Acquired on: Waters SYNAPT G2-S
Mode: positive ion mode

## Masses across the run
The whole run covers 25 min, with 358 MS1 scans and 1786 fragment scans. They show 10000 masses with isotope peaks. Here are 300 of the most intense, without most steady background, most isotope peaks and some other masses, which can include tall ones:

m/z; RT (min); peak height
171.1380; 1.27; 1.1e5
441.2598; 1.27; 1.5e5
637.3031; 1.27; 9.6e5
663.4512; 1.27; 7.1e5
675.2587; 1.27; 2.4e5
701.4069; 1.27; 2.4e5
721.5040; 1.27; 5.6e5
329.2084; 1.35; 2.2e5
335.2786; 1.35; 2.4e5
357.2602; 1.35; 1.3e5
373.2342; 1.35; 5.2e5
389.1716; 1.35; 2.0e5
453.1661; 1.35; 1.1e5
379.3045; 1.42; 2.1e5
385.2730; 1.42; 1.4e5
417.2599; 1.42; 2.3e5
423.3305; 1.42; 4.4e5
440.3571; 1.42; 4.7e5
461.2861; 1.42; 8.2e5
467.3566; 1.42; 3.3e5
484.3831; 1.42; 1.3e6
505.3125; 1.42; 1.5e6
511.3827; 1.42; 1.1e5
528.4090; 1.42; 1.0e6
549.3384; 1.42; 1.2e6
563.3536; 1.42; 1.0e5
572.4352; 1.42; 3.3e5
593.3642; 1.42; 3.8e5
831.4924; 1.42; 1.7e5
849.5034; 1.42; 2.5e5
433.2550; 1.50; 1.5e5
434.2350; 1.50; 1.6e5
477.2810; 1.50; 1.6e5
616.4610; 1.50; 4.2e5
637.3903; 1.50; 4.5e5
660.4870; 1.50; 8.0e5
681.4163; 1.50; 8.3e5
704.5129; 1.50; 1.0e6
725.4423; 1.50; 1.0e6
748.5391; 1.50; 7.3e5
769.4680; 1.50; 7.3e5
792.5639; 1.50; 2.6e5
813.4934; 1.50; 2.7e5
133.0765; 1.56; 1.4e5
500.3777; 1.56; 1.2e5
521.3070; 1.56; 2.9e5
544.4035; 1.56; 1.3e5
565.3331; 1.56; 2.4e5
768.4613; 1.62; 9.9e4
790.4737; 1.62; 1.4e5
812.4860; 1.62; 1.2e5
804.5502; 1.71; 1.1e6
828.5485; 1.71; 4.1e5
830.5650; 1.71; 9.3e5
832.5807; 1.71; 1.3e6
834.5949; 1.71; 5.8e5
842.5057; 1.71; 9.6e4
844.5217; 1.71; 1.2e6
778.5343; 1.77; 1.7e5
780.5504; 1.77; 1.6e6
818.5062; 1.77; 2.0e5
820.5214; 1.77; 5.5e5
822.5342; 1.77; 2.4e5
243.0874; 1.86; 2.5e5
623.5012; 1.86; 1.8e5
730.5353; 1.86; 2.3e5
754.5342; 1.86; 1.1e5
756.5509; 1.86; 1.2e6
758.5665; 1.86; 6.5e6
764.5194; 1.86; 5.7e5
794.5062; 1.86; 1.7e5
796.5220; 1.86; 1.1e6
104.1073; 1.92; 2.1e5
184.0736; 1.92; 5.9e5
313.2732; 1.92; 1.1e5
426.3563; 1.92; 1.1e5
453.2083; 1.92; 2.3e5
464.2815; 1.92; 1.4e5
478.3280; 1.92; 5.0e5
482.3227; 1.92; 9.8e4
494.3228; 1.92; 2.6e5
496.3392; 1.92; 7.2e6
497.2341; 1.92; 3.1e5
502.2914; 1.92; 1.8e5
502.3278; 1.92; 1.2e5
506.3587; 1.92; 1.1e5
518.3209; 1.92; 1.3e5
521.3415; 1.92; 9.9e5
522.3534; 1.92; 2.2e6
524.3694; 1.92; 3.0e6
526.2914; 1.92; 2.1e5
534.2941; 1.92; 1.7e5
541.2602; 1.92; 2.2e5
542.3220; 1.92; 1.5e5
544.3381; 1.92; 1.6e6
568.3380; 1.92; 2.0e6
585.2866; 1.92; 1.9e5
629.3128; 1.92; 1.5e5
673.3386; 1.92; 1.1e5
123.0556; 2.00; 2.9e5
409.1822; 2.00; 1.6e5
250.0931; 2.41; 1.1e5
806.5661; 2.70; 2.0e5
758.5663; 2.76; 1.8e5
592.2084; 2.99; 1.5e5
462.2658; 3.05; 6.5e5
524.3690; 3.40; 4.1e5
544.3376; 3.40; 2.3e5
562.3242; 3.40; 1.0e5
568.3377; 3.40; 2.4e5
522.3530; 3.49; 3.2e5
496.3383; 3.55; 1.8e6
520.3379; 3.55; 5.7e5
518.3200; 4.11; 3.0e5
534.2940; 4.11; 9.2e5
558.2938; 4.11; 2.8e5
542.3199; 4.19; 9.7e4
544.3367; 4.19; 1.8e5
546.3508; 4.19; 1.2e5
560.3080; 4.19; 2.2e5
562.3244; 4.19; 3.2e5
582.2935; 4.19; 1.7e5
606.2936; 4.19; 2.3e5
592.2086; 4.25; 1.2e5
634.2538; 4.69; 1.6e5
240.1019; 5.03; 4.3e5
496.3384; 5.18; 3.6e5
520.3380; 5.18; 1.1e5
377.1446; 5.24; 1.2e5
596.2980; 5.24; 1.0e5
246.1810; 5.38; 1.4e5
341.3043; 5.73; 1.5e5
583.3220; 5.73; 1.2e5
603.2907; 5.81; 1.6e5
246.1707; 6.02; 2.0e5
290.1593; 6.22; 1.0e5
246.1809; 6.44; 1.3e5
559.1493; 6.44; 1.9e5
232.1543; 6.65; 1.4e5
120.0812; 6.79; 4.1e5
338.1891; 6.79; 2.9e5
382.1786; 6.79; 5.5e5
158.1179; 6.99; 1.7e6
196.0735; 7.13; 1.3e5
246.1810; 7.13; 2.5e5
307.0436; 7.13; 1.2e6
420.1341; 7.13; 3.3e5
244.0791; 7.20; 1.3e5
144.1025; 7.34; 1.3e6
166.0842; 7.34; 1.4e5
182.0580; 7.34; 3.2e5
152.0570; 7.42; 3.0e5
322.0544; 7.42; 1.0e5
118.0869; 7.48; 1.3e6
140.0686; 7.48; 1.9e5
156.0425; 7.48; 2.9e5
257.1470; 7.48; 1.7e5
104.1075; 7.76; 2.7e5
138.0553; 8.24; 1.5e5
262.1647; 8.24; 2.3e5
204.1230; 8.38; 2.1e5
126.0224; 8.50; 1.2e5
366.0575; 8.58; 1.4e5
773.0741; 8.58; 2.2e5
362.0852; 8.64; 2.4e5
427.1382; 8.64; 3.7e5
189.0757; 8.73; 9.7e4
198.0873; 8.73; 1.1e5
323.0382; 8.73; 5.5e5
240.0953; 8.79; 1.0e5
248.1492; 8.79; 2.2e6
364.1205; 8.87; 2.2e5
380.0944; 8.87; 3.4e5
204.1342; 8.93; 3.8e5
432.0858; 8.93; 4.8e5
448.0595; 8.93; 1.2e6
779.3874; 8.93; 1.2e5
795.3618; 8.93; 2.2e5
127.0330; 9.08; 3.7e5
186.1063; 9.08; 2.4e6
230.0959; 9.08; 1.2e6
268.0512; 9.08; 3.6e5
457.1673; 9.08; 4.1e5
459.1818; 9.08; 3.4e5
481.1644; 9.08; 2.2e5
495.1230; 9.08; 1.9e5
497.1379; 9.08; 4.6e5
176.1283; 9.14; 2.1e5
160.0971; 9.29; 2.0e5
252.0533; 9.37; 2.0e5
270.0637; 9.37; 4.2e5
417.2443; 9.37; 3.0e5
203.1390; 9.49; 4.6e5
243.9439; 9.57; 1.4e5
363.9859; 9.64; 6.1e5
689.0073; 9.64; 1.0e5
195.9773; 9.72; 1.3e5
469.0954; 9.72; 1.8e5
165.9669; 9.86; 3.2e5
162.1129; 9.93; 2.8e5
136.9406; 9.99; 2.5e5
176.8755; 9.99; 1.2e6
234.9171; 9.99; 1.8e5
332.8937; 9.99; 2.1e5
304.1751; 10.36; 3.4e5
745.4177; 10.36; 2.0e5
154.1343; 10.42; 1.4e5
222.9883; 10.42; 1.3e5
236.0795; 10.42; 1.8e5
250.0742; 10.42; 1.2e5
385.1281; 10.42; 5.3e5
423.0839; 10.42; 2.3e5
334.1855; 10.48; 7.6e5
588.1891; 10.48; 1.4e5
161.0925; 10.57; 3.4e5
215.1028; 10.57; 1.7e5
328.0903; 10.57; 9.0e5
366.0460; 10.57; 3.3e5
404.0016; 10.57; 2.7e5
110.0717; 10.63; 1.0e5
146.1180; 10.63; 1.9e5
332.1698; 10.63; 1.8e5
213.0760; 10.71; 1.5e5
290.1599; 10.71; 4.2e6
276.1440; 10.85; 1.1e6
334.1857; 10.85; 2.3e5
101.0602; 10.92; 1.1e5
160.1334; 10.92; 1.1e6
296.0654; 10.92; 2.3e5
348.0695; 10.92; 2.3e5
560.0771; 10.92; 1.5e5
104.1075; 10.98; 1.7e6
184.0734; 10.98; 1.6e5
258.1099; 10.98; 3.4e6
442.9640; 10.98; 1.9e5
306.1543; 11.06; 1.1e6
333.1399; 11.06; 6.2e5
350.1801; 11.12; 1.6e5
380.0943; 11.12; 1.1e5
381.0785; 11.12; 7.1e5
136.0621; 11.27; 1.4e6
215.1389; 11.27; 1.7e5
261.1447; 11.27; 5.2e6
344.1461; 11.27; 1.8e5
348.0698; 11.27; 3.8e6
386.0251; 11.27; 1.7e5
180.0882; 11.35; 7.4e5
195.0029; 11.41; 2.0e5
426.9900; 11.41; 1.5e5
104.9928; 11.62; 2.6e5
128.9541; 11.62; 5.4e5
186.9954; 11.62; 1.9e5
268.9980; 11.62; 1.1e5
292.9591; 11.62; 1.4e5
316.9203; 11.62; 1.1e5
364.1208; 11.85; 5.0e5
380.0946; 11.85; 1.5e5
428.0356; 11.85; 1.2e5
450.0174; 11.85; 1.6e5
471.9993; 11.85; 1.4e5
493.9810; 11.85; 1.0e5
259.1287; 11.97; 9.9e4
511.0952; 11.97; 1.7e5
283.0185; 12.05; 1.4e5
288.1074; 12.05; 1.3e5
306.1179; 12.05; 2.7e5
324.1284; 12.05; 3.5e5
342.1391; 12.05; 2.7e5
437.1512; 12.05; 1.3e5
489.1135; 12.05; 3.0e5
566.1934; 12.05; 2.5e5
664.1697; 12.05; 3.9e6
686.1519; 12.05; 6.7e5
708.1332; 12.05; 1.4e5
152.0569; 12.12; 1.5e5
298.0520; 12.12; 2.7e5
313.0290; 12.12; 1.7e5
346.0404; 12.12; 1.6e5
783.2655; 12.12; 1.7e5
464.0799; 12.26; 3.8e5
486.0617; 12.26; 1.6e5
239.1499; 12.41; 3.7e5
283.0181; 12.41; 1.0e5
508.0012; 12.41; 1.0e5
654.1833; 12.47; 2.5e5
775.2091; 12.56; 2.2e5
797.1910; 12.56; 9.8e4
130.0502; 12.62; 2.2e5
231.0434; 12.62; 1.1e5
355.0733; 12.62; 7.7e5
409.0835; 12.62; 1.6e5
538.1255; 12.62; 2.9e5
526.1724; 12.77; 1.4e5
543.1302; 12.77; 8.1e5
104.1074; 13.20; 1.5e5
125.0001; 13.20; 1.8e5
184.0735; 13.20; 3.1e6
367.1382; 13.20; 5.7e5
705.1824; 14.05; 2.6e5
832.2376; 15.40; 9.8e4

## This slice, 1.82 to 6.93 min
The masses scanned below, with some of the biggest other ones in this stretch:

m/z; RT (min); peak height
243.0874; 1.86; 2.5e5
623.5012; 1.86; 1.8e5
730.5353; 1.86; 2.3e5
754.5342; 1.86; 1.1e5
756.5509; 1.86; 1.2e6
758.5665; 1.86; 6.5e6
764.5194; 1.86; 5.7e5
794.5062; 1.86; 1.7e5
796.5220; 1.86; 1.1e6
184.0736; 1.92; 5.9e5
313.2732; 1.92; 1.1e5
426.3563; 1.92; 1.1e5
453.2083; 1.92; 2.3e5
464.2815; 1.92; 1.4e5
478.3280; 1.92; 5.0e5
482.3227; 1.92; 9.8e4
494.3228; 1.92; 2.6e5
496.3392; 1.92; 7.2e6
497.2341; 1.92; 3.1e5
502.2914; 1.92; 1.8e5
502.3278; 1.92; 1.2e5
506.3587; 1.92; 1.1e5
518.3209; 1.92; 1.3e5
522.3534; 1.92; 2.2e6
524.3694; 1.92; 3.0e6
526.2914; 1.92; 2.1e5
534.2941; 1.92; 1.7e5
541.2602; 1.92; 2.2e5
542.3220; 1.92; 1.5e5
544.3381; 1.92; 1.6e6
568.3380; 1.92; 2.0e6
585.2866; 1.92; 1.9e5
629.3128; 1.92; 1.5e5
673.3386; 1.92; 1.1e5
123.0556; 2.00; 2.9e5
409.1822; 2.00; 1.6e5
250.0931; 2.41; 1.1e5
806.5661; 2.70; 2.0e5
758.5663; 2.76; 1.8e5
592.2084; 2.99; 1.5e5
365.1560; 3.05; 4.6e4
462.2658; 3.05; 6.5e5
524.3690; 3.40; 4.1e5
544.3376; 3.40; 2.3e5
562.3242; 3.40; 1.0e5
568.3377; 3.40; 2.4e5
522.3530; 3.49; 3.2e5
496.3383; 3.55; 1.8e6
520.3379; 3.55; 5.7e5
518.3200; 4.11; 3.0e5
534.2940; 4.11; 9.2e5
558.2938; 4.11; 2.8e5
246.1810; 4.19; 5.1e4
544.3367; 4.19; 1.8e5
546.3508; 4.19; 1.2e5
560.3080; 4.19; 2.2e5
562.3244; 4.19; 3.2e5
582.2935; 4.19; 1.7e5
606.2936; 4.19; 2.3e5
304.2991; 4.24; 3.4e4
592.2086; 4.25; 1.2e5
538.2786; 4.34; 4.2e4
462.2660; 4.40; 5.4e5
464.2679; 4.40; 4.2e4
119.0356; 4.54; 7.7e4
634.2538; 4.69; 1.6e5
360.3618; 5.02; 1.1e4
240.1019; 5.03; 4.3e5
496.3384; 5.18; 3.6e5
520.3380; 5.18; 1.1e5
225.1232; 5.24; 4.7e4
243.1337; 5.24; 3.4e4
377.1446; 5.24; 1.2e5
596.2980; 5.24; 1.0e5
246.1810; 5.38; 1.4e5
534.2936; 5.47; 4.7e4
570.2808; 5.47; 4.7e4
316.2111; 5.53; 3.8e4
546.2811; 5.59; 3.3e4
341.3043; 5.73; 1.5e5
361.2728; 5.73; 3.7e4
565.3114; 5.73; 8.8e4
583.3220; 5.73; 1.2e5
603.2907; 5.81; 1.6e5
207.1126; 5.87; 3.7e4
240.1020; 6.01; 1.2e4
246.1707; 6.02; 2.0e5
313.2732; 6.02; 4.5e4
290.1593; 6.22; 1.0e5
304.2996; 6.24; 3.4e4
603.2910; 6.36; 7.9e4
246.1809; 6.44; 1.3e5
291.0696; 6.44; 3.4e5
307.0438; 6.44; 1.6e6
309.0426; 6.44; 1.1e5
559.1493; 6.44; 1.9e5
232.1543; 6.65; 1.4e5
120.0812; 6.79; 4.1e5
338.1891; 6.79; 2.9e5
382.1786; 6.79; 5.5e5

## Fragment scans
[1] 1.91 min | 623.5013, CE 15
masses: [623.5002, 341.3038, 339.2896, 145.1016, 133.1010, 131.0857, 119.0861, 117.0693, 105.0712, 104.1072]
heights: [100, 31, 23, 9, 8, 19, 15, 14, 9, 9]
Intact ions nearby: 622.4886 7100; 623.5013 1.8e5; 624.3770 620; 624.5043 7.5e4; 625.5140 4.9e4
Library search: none. No confident formula. By mass alone: 145.1016 C11H13+, 133.1010 C10H13+, 131.0857 C10H11+, 119.0861 C9H11+, 104.1072 C5H14NO+.

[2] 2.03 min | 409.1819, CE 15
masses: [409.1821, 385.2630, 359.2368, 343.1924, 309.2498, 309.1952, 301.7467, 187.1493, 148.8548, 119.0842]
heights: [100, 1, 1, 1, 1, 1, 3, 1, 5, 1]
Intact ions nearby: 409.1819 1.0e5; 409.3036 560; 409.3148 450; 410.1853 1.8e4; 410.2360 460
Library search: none. No confident formula.

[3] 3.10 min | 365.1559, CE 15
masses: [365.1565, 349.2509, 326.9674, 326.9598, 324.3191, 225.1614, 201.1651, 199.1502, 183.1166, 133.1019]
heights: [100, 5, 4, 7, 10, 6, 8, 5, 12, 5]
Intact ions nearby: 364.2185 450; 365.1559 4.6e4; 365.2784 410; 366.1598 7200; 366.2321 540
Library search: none. No confident formula. By mass alone: 133.1019 C10H13+.

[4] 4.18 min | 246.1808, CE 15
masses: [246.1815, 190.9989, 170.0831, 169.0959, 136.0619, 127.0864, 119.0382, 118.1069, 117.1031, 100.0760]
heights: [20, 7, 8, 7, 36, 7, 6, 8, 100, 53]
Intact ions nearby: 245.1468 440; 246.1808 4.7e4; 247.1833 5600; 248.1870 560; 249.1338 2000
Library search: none. No confident formula. By mass alone: 117.1031 C5H13N2O+, 100.0760 C5H10NO+.

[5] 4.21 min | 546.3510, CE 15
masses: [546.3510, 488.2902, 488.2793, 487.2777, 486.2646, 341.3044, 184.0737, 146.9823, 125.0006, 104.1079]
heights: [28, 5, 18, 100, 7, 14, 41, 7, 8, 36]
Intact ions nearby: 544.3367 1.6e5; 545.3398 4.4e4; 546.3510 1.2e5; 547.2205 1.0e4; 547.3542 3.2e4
The ion is C28H53NO7P+. This scan alone may not settle the call.

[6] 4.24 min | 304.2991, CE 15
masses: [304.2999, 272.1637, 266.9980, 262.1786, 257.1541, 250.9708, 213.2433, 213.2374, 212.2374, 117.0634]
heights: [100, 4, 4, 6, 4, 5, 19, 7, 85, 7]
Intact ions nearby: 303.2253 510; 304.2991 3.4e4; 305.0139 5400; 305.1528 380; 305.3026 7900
[M]+ of C21H38N; a weak lead is Benzododecinium, CCCCCCCCCCCC[N+](C)(C)Cc1ccccc1 or something close to it.
Peaks: 212.2374 C14H30N+ (loss of C7H8) | 304.2999 precursor
Candidates for C21H38N [M]+, with the chance of each: Benzododecinium, CCCCCCCCCCCC[N+](C)(C)Cc1ccccc1, p=36% | not listed, p=64%

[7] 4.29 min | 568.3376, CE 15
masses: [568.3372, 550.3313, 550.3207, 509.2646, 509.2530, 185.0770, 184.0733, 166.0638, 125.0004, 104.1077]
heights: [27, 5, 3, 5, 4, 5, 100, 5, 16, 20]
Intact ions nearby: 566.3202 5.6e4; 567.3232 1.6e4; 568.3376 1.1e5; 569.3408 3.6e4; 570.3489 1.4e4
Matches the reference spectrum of LPC 22:6: C30H50NO7P, ion [M+H]+.
Peaks: 104.1077 C5H14NO+ | 125.0004 C2H6O4P+ | 184.0733 C5H15NO4P+ | 550.3313 C30H49NO6P+ (loss of H2O) | 568.3372 precursor

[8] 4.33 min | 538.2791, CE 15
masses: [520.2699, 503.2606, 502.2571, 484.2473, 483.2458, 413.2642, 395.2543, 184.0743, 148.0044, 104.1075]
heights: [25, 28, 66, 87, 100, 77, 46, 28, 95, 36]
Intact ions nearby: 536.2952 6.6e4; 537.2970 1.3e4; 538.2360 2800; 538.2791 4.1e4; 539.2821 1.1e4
The ion is C26H45NNaO7S+.

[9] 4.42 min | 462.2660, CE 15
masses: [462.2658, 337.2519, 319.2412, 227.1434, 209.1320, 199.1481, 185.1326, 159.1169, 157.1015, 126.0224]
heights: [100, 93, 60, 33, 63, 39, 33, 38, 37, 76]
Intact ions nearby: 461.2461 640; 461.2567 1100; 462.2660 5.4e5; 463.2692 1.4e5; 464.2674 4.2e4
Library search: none. No confident formula. By mass alone: 159.1169 C12H15+, 157.1015 C12H13+.

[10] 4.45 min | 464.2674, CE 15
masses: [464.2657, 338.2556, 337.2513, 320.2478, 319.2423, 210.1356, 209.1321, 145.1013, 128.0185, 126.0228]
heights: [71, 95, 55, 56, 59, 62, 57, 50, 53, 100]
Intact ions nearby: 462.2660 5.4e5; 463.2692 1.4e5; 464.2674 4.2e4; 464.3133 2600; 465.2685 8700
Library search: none. No confident formula. By mass alone: 145.1013 C11H13+.

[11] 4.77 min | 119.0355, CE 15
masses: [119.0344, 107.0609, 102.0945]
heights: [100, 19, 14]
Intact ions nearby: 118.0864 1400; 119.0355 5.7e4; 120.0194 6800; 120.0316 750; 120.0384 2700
Tentative composition C5H3N4+. May be an in-source fragment.

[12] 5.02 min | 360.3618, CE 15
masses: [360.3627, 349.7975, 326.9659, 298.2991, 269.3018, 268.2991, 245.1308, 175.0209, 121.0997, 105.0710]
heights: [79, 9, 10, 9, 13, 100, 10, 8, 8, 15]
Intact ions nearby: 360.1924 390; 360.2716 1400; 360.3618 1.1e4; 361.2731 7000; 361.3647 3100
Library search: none. No confident formula. By mass alone: 105.0710 C8H9+.

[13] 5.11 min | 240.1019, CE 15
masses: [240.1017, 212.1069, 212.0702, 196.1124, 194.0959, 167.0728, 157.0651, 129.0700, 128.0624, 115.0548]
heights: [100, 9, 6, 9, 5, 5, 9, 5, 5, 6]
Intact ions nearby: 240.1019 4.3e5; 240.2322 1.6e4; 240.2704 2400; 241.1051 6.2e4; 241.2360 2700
Probably not a sample metabolite as such: calcium adduct ion, CaC9H18N3O2+.

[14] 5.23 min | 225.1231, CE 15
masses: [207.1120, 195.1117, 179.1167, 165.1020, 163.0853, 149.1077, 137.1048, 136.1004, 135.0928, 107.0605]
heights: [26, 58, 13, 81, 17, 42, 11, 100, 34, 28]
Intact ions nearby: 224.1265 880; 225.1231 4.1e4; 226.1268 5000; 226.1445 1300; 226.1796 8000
Tentative composition C11H17N2O3+. This spectrum alone may not be enough to confirm it.
Peaks: 107.0605 C6H7N2+ | 135.0928 C8H11N2+ (loss of C3H6O3) | 136.1004 C8H12N2+• | 149.1077 C9H13N2+ (loss of C2H4O3) | 165.1020 C9H13N2O+ (loss of C2H4O2)

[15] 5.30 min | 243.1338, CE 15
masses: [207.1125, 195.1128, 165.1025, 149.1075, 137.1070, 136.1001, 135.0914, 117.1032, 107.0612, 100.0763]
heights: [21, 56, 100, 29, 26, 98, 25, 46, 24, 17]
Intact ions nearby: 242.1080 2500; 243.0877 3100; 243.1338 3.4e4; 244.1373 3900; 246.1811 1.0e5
Tentative composition C11H19N2O4+. This ion alone may not settle the call.
Peaks: 100.0763 C5H10NO+ | 107.0612 C6H7N2+ | 117.1032 C5H13N2O+ | 135.0914 C8H11N2+ | 136.1001 C8H12N2+• | 137.1070 C8H13N2+ | 149.1075 C9H13N2+ (loss of C2H6O4) | 165.1025 C9H13N2O+ (loss of C2H6O3) | 195.1128 C10H15N2O2+ (loss of CH4O2)

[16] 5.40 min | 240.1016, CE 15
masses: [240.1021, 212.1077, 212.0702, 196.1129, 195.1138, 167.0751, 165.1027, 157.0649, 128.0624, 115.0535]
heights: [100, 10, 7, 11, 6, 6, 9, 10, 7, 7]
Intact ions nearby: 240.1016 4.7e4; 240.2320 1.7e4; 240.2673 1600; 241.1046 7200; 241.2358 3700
Tentative composition C15H14NO2+.

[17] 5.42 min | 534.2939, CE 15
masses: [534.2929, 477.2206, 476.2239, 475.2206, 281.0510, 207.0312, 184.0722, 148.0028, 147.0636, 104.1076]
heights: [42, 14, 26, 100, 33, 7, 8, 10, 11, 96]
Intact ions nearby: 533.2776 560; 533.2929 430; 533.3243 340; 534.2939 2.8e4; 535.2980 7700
The ion is C24H50KNO7P+. This ion alone may not settle the call.

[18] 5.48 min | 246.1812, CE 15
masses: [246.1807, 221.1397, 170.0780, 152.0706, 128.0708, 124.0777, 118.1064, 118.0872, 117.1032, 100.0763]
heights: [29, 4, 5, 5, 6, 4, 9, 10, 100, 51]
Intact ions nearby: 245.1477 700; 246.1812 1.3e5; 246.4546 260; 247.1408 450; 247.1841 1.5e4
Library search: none. Candidate ion formulas, none certain: C11H24N3O3+ 0.08. By mass alone: 118.0872 C5H12NO2+, 117.1032 C5H13N2O+, 100.0763 C5H10NO+.

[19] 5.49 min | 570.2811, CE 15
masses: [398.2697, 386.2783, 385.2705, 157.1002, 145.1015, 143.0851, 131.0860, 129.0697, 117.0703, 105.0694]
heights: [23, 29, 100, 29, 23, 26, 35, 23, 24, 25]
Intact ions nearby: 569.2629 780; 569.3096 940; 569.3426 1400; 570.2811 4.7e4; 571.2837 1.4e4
The ion is C28H45NO9P+. This scan alone may not settle the call.
Peaks: 105.0694 C8H9+ | 117.0703 C9H9+ | 129.0697 C10H9+ | 131.0860 C10H11+ | 143.0851 C11H11+ | 145.1015 C11H13+

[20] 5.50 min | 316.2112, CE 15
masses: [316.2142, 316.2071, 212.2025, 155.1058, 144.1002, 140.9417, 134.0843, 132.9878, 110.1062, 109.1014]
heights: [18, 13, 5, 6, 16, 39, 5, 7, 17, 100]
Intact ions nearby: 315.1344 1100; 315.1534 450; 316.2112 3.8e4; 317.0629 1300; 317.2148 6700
The ion is C16H30NO5+. Class: Fatty Acyls. This scan alone may not settle the call.
Peaks: 109.1014 C8H13+ | 212.2025 C13H26NO+ | 316.2142 precursor

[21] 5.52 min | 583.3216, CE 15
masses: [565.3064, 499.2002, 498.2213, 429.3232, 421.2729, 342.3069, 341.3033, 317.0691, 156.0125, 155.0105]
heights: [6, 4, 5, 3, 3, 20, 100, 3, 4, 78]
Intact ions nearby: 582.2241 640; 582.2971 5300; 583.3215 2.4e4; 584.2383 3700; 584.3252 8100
The ion is C27H52O11P+.

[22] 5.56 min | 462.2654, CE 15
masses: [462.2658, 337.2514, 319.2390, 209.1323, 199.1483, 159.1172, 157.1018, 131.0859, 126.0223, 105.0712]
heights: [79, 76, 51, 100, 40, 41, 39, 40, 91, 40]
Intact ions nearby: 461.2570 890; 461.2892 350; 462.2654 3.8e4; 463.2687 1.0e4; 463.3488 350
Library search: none. No confident formula. By mass alone: 159.1172 C12H15+, 157.1018 C12H13+, 131.0859 C10H11+.

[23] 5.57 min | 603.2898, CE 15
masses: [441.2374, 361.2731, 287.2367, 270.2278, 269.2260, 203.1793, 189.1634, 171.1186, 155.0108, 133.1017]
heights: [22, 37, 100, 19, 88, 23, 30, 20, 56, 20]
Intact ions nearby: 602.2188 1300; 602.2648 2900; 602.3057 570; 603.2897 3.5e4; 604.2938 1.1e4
Tentative composition C29H48O11P+.
Peaks: 133.1017 C10H13+ | 155.0108 C3H8O5P+ | 203.1793 C15H23+ | 287.2367 C20H31O+

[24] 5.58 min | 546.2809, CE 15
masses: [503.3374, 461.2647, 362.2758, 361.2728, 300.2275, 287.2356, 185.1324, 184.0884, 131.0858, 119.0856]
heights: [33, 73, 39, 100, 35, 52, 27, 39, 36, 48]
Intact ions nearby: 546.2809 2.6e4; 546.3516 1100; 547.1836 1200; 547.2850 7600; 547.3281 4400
Tentative composition C26H45NO9P+. This spectrum alone may not be enough to confirm it.

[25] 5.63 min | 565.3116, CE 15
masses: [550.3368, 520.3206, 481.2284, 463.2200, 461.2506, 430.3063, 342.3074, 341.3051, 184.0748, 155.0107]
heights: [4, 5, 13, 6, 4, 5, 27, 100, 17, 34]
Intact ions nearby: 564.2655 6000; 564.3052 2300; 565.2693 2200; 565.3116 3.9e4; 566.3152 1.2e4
Probably LPI 18:0, C27H53O12P, as [M+H-2H2O]+. This ion alone may not settle the call.
Peaks: 155.0107 C3H8O5P+ | 341.3051 C21H41O3+ | 461.2506 C19H42O10P+

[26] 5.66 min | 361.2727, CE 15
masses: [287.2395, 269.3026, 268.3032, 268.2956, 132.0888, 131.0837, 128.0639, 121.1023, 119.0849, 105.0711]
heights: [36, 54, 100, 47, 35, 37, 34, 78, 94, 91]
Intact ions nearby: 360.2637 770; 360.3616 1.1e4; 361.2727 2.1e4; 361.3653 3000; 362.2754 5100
The ion is C23H37O3+. This scan alone may not settle the call.

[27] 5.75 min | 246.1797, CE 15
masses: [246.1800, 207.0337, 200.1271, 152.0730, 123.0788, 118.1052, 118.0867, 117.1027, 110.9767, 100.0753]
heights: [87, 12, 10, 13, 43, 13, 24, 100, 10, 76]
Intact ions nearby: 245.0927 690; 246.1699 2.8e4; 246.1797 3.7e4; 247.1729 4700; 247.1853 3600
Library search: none. No confident formula.

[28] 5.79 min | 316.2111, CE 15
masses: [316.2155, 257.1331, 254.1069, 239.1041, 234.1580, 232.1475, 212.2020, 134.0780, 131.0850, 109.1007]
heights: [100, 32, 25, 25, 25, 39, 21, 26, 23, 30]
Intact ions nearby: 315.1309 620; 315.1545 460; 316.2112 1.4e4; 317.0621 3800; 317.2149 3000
Tentative composition C16H30NO5+. Some main peaks are unassigned, so the spectrum may be mixed.

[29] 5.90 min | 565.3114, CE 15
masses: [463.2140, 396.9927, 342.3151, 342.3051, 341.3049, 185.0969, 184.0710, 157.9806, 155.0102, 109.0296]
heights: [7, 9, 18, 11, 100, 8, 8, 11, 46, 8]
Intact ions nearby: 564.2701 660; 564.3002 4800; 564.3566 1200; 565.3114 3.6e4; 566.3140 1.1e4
Tentatively the lipid LPI 18:0 (C27H53O12P, [M+H-2H2O]+). This ion alone may not settle the call.
Peaks: 109.0296 C6H5O2+ | 155.0102 C3H8O5P+ | 185.0969 C13H13O+ | 341.3049 C21H41O3+

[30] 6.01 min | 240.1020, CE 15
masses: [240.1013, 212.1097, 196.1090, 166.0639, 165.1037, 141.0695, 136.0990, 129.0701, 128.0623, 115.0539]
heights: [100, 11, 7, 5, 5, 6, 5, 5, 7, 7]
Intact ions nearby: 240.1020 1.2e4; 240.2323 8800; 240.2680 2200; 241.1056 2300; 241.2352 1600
Tentative composition C15H14NO2+. This scan alone may not settle the call. The spectrum may be mixed.

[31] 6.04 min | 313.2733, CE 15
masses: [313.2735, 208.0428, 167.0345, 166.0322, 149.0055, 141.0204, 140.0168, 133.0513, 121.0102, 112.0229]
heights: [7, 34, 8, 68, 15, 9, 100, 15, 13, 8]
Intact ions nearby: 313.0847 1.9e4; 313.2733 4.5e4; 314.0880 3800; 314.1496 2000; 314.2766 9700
Tentative composition C19H37O3+. May be an in-source fragment. Some main peaks are unassigned, so the spectrum may be mixed.

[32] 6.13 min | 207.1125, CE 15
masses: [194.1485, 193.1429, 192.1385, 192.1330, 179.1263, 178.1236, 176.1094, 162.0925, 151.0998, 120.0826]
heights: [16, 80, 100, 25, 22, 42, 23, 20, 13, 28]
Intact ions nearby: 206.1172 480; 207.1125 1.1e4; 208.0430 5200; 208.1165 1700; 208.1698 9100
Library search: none. No confident formula. Mass differences fit CH3NO to 162.0925.

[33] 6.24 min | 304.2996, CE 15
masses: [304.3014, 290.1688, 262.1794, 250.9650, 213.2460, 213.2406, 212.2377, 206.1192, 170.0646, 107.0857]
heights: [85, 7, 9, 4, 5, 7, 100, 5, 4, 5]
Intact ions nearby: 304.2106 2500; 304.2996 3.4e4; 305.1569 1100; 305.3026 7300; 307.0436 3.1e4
[M]+ of C21H38N; a weak lead is Benzododecinium, CCCCCCCCCCCC[N+](C)(C)Cc1ccccc1 or something close to it.
Peaks: 107.0857 C8H11+ | 212.2377 C14H30N+ (loss of C7H8) | 304.3014 precursor

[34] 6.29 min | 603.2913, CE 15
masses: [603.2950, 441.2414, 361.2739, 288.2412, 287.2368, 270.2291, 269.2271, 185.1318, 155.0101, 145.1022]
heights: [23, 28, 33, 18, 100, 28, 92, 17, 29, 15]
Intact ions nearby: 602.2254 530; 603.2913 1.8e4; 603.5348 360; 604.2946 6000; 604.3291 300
Tentative composition C29H48O11P+.
Peaks: 145.1022 C11H13+ | 155.0101 C3H8O5P+ | 269.2271 C20H29+ | 287.2368 C20H31O+ | 361.2739 C23H37O3+ | 441.2414 C23H38O6P+ | 603.2950 precursor

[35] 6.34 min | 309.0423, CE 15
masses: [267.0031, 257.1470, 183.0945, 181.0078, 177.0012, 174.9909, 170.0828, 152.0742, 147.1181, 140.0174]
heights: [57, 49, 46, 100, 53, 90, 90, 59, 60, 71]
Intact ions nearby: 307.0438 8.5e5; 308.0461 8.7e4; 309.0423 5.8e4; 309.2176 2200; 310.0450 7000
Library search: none. No confident formula. Mass differences fit C5H8O4 to 177.0012.

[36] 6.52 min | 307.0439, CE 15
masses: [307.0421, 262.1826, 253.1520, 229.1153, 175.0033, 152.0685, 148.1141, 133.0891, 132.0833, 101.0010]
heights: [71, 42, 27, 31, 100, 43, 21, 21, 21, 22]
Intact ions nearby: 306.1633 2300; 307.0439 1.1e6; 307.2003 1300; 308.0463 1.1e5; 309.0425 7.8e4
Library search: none. No confident formula. Mass differences fit C5H8O4 to 175.0033.

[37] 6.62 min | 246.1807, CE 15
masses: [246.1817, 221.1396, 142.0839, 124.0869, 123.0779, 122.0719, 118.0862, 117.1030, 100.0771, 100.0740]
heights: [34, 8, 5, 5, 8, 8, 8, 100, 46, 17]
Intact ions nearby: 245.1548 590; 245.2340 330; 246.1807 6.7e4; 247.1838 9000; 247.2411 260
Tentative composition C11H24N3O3+. This spectrum alone may not be enough to confirm it.
Peaks: 117.1030 C5H13N2O+ | 118.0862 C5H12NO2+ | 122.0719 C6H8N3+ | 124.0869 C6H10N3+ | 246.1817 precursor
Candidates for C11H24N3O3 [M]+, with the chance of each: C[N+](C)(C)CC(=O)NCCCCC(N)C(=O)O, p=15% | C[N+](C)(C)CC(=O)NC(CCCCN)C(=O)O (in silico), p=4% | not listed, p=81%

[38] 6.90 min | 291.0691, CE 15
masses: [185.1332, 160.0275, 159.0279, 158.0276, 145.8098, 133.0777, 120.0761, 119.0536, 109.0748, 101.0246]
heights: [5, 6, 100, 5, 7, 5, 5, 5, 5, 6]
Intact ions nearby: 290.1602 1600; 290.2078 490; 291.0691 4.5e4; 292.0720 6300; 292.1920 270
Likely Inosine, O=c1nc[nH]c2c1ncn2C1OC(CO)C(O)C1O (C10H12N4O5, [M+Na]+). This scan alone may not settle the call.
Peaks: 101.0246 C4H5O3+ | 159.0279 C5H4N4NaO+
Candidates for C10H12N4O5 [M+Na]+, with the chance of each: Inosine, O=c1nc[nH]c2c1ncn2C1OC(CO)C(O)C1O, p=87% | not listed, p=13%

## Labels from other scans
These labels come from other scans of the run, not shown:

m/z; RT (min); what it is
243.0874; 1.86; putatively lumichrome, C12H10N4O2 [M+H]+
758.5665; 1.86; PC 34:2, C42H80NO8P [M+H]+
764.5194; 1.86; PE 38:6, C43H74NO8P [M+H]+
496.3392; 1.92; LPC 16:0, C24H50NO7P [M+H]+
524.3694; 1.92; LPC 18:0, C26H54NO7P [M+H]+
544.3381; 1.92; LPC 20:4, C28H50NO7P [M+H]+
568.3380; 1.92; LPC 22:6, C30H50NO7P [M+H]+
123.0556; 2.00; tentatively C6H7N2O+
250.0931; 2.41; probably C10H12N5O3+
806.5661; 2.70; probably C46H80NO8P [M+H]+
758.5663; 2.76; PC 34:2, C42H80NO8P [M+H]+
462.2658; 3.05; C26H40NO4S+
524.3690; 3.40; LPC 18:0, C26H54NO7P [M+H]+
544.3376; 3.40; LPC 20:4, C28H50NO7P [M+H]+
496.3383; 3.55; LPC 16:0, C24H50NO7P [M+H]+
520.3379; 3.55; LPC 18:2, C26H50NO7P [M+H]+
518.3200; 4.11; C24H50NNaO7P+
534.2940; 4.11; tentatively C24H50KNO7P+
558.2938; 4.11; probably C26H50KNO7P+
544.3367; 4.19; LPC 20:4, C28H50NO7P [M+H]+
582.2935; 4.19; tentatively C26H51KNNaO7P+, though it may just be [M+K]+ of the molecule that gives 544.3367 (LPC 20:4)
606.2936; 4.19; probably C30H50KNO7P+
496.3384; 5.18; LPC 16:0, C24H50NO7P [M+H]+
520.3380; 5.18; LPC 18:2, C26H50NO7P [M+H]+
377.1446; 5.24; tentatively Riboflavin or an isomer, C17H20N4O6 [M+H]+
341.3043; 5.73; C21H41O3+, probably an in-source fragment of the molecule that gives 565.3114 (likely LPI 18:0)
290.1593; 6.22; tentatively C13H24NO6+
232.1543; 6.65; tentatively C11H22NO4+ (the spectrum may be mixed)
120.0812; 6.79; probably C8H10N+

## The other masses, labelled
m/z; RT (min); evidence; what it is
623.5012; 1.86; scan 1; no label
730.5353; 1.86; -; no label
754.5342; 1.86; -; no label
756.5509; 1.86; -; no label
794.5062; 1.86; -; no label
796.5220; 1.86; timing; probably [M+K]+ of the molecule that gives 758.5665 (PC 34:2)
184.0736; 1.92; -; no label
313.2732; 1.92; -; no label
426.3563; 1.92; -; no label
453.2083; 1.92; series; probably a PEG-type polymer or detergent, one of a series 44.026 Da apart in neutral mass
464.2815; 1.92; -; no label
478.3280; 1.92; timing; probably [M+H-H2O]+ of the molecule that gives 496.3392 (LPC 16:0)
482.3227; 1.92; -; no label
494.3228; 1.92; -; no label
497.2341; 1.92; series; probably a PEG-type polymer or detergent, one of a series 44.026 Da apart in neutral mass
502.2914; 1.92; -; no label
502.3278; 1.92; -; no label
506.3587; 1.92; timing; probably [M+H-H2O]+ of the molecule that gives 524.3694 (LPC 18:0)
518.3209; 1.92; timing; probably [M+Na]+ of the molecule that gives 496.3392 (LPC 16:0)
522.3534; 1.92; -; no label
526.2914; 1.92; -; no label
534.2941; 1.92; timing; probably [M+K]+ of the molecule that gives 496.3392 (LPC 16:0)
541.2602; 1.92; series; probably a PEG-type polymer or detergent, one of a series 44.026 Da apart in neutral mass
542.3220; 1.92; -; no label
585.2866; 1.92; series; probably a PEG-type polymer or detergent, one of a series 44.026 Da apart in neutral mass
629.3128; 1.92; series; probably a PEG-type polymer or detergent, one of a series 44.026 Da apart in neutral mass
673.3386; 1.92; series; probably a PEG-type polymer or detergent, one of a series 44.026 Da apart in neutral mass
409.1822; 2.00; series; probably a PEG-type polymer or detergent, one of a series 44.026 Da apart in neutral mass
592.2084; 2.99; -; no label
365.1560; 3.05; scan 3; no label
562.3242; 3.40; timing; probably [M+K]+ of the molecule that gives 524.3690 (LPC 18:0)
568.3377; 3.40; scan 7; putatively LPC 22:6, C30H50NO7P [M+H]+
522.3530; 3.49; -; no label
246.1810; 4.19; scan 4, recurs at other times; no label (perhaps background, or a peak's tail)
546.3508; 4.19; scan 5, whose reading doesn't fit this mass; no label
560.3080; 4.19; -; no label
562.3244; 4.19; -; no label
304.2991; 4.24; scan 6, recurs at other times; tentatively Benzododecinium or an isomer, C21H38N [M]+, usually a lab contaminant (perhaps background, or a peak's tail)
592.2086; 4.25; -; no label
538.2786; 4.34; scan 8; probably C26H45NNaO7S+
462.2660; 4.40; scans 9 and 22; no label
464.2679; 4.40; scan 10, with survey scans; probably an isotope peak of 462.2660
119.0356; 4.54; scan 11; tentatively C5H3N4+
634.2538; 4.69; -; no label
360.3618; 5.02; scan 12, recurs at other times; no label (perhaps background, or a peak's tail)
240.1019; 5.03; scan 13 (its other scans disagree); probably a calcium adduct ion
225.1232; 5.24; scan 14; tentatively C11H17N2O3+
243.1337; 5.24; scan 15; tentatively C11H19N2O4+
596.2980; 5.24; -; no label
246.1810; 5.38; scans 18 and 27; no label
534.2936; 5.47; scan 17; probably C24H50KNO7P+
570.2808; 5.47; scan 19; probably C28H45NO9P+
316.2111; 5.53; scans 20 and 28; probably C16H30NO5+
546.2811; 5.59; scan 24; tentatively C26H45NO9P+
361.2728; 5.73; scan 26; probably C23H37O3+
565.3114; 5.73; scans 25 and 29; likely LPI 18:0, C27H53O12P [M+H-2H2O]+
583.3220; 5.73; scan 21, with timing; probably [M+H-H2O]+ of the molecule that gives 565.3114 (likely LPI 18:0)
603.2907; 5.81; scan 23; tentatively C29H48O11P+
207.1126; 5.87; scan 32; no label
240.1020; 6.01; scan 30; tentatively C15H14NO2+ (the spectrum may be mixed)
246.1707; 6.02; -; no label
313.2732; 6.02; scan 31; tentatively C19H37O3+ (the spectrum may be mixed)
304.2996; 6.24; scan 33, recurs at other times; tentatively Benzododecinium or an isomer, C21H38N [M]+, usually a lab contaminant (perhaps background, or a peak's tail)
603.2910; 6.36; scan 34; tentatively C29H48O11P+
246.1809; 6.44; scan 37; tentatively C11H24N3O3+
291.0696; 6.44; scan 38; likely Inosine, C10H12N4O5 [M+Na]+
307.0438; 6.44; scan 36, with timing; probably [M+K]+ of the molecule that gives 291.0696 (likely Inosine)
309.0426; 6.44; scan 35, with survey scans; probably an isotope peak of 307.0438
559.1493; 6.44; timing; probably [2M+Na]+ of the molecule that gives 291.0696 (likely Inosine)
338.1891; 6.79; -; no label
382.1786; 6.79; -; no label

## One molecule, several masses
- At 1.86 min, 2 masses probably come from one molecule, PC 34:2 (C42H80NO8P): 758.5665 [M+H]+ and 796.5220 [M+K]+.
- At 1.92 min, 4 masses probably come from one molecule, LPC 16:0 (C24H50NO7P): 496.3392 [M+H]+, 518.3209 [M+Na]+, 534.2941 [M+K]+ and 478.3280 [M+H-H2O]+.
- At 1.92 min, 2 masses probably come from one molecule, LPC 18:0 (C26H54NO7P): 524.3694 [M+H]+ and 506.3587 [M+H-H2O]+.
- At 3.40 min, 2 masses probably come from one molecule, LPC 18:0 (C26H54NO7P): 524.3690 [M+H]+ and 562.3242 [M+K]+.
- At 5.73 min, 3 masses probably come from one molecule, likely LPI 18:0 (C27H53O12P): 565.3114 [M+H-2H2O]+, 583.3220 [M+H-H2O]+ and 341.3043 fragment.
- At 6.44 min, 3 masses probably come from one molecule, likely Inosine (C10H12N4O5): 291.0696 [M+Na]+, 307.0438 [M+K]+ and 559.1493 [2M+Na]+.